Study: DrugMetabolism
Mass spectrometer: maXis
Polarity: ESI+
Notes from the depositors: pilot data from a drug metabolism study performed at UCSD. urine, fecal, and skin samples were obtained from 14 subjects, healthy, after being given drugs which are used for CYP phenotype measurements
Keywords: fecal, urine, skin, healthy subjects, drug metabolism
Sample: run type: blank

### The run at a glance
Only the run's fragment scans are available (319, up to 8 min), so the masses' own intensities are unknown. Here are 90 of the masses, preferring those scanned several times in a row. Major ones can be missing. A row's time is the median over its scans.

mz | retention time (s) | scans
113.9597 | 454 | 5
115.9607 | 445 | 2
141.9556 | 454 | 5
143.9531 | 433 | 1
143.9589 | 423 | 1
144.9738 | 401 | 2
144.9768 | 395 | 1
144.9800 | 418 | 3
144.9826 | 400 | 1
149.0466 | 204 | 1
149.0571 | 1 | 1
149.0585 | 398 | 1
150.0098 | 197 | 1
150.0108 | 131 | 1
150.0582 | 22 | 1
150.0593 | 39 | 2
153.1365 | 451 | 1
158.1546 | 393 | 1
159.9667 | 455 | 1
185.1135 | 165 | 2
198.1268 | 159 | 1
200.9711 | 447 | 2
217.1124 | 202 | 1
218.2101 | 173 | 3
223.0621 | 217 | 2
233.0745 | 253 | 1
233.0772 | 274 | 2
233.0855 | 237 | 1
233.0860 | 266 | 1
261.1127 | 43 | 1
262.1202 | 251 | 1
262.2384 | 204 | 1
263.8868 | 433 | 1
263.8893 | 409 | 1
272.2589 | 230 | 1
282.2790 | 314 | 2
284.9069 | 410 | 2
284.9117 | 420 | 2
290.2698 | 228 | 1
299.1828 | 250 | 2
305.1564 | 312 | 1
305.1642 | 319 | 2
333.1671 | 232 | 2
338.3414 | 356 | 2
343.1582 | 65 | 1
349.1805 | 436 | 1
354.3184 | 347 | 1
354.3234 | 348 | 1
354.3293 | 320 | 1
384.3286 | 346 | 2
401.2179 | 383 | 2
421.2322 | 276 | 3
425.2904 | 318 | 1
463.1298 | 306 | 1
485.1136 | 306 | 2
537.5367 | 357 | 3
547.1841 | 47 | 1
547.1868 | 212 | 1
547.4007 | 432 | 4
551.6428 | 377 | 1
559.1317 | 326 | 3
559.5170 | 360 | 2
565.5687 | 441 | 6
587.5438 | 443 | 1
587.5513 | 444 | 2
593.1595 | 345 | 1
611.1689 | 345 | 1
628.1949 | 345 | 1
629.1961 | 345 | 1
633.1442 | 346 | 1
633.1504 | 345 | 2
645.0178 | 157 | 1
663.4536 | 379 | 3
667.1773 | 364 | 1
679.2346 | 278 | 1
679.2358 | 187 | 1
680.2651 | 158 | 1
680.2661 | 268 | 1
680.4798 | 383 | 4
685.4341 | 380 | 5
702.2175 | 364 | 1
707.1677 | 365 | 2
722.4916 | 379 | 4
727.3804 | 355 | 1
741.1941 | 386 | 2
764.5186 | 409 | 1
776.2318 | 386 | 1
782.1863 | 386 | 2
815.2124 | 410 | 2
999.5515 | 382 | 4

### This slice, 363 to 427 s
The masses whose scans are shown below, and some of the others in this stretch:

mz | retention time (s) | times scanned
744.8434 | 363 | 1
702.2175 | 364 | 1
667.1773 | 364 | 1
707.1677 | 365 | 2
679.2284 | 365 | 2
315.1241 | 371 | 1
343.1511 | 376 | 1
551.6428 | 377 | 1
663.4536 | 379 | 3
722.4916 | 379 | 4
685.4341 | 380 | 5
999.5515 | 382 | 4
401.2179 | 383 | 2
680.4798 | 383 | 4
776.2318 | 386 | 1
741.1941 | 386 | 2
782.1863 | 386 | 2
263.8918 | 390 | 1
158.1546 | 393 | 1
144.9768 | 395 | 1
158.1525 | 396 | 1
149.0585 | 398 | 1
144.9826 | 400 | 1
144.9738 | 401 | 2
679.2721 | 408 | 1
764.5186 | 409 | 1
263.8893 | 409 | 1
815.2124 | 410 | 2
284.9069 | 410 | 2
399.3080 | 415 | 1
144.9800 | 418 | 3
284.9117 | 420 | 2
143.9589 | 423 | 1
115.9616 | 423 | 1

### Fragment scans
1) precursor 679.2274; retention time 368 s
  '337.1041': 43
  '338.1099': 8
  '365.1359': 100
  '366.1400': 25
Tentative formulas, best first: C32H39O16+ 0.19. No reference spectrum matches.

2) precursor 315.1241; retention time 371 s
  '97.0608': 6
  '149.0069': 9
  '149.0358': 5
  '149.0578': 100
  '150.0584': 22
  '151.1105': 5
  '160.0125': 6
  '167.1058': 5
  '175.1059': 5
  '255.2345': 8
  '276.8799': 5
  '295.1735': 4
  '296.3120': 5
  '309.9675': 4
[M+H]+ of C18H18O5, probably Diethylene glycol dibenzoate, O=C(OCCOCCOC(=O)c1ccccc1)c1ccccc1. This scan alone may not settle the call.
Assigned peaks:
167.1058 C10H15O2+
151.1105 C10H15O+
149.0578 C9H9O2+ (piece *CCOC(=O)c1ccccc1)
Candidates for C18H18O5 [M+H]+, with the chance of each:
90% Diethylene glycol dibenzoate, O=C(OCCOCCOC(=O)c1ccccc1)c1ccccc1
10% none of these

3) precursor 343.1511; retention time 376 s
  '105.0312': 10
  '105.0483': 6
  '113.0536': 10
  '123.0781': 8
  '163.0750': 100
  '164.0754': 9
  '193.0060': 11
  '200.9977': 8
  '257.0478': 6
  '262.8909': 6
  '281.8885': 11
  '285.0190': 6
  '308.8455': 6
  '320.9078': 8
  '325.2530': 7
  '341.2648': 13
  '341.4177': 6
[M+H]+ of C20H22O5, probably Di(propylene glycol) dibenzoate, CC(COCC(C)OC(=O)c1ccccc1)OC(=O)c1ccccc1.
Assigned peaks:
163.0750 C10H11O2+ (piece *CC(C)OC(=O)c1ccccc1)

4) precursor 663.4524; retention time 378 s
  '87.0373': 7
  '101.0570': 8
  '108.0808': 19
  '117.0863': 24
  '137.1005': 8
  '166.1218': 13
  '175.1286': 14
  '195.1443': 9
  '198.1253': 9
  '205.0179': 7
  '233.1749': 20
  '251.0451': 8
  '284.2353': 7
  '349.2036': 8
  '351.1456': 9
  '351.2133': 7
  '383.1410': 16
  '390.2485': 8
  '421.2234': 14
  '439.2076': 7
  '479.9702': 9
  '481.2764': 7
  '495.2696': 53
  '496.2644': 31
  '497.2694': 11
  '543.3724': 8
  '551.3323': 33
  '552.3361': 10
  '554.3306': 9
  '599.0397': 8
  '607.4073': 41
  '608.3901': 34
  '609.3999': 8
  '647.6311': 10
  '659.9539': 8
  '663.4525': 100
Ion formula probably C42H64O4P+.

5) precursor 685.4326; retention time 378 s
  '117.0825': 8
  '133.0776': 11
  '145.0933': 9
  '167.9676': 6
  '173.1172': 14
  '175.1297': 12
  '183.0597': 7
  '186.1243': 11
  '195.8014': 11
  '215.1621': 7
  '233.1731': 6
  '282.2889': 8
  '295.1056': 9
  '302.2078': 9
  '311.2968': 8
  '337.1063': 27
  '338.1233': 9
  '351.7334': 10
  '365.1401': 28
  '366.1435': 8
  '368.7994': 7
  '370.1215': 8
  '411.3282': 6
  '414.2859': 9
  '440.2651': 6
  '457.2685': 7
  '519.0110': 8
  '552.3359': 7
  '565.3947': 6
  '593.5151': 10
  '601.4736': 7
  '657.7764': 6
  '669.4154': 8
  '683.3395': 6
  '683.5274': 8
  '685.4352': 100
Composition C42H63NaO4P+; not identified further. This ion alone may not settle the call.

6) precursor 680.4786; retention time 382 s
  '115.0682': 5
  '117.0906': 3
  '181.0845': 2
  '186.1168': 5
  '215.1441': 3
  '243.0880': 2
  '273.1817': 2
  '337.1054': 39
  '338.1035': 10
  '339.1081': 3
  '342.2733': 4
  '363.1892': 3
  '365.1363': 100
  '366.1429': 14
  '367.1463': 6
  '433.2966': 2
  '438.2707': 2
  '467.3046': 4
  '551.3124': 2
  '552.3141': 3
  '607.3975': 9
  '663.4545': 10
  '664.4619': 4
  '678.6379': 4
Ion formula probably C42H67NO4P+. This scan alone may not settle the call.

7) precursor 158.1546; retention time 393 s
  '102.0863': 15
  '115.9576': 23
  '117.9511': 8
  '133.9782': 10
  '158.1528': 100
Likely inorganic or metal-containing ion. This scan alone may not settle the call.

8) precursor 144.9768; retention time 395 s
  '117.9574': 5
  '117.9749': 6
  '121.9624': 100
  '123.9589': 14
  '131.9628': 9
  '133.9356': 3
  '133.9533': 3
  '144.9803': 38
Likely inorganic or metal-containing ion. This scan alone may not settle the call.

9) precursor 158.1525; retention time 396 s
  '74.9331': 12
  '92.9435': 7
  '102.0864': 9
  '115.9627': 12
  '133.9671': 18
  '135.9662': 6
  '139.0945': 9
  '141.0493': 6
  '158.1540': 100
Likely inorganic or metal-containing ion. This scan alone may not settle the call.

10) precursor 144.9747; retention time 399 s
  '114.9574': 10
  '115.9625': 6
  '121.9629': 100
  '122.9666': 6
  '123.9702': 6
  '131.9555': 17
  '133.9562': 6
Likely inorganic or metal-containing ion.

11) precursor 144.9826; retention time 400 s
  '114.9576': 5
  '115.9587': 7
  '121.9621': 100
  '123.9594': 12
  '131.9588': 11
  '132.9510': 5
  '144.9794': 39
Ion formula probably C5H2N2NaS+. This scan alone may not settle the call. Much of the strong signal is not assigned to this ion.

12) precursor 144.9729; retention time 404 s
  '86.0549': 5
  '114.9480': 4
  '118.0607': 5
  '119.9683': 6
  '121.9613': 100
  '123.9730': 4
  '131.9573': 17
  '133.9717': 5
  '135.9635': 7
Likely inorganic or metal-containing ion.

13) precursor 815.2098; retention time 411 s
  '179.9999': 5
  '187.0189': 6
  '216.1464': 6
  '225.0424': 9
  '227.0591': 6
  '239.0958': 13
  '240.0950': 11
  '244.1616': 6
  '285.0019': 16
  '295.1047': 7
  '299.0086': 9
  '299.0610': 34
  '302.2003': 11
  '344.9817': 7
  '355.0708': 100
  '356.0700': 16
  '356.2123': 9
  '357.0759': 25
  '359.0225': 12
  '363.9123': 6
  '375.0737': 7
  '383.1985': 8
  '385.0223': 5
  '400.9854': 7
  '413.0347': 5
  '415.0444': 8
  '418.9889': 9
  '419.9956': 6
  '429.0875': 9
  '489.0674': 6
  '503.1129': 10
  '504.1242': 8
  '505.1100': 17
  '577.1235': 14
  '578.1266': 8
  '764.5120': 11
Likely siloxane background ion. This scan alone may not settle the call.

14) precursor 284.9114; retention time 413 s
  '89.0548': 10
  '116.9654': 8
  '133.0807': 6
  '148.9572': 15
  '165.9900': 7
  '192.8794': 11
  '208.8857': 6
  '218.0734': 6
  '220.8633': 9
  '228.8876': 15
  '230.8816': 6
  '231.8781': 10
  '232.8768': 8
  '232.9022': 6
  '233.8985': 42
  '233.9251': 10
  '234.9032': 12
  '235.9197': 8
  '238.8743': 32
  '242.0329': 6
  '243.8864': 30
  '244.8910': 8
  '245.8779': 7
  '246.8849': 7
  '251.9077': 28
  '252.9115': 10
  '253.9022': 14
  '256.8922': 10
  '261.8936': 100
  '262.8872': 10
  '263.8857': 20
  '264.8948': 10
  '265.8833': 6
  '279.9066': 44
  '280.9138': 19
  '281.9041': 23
Likely inorganic or metal-containing ion. This scan alone may not settle the call.

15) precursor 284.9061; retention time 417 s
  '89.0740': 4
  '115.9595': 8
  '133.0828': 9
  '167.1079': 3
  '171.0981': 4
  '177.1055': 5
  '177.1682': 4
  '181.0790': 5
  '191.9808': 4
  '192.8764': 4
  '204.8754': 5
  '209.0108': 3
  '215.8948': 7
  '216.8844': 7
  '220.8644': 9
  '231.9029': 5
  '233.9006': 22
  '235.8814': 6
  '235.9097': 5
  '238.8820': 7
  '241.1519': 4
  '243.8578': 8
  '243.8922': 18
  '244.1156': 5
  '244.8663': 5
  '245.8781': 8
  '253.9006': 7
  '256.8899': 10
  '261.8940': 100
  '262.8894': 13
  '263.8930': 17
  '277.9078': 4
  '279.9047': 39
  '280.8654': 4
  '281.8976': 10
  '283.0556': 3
Likely inorganic or metal-containing ion. This scan alone may not settle the call.

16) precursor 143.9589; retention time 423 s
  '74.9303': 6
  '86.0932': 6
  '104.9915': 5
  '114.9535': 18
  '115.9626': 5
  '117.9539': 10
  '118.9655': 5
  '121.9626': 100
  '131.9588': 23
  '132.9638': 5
Likely inorganic or metal-containing ion.

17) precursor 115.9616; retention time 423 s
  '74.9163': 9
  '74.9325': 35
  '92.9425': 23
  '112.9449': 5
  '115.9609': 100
Likely inorganic or metal-containing ion. This scan alone may not settle the call.

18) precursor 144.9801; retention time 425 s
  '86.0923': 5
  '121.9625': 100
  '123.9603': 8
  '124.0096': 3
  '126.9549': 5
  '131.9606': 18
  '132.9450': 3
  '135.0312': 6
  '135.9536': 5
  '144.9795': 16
Likely inorganic or metal-containing ion.

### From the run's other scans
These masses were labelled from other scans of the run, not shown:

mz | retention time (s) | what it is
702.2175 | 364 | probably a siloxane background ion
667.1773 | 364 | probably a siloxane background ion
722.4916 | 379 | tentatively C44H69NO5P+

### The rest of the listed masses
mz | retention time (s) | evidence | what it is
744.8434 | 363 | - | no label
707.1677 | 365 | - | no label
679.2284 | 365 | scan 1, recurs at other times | no label (perhaps background, or a peak's tail)
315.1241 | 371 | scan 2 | likely Diethylene glycol dibenzoate, C18H18O5 [M+H]+, usually a lab contaminant
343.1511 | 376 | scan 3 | likely Di(propylene glycol) dibenzoate, C20H22O5 [M+H]+, usually a lab contaminant
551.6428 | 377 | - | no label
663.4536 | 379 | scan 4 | tentatively C42H64O4P+
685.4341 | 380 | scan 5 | probably C42H63NaO4P+
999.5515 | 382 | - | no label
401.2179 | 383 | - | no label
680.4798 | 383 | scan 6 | tentatively C42H67NO4P+
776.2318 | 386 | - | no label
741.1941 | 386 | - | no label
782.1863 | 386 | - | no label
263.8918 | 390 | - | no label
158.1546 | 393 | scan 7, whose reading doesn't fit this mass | no label
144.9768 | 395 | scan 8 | probably an inorganic or metal-containing ion
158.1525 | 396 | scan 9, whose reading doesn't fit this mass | no label
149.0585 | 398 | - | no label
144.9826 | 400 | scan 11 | tentatively C5H2N2NaS+ (the spectrum may be mixed)
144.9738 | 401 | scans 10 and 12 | probably an inorganic or metal-containing ion
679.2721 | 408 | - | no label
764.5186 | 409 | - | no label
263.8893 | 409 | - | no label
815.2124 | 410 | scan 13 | probably a siloxane background ion
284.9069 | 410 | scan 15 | probably an inorganic or metal-containing ion
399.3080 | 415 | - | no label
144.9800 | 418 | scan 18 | probably an inorganic or metal-containing ion
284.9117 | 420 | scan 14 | probably an inorganic or metal-containing ion
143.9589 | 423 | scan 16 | probably an inorganic or metal-containing ion
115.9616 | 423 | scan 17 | probably an inorganic or metal-containing ion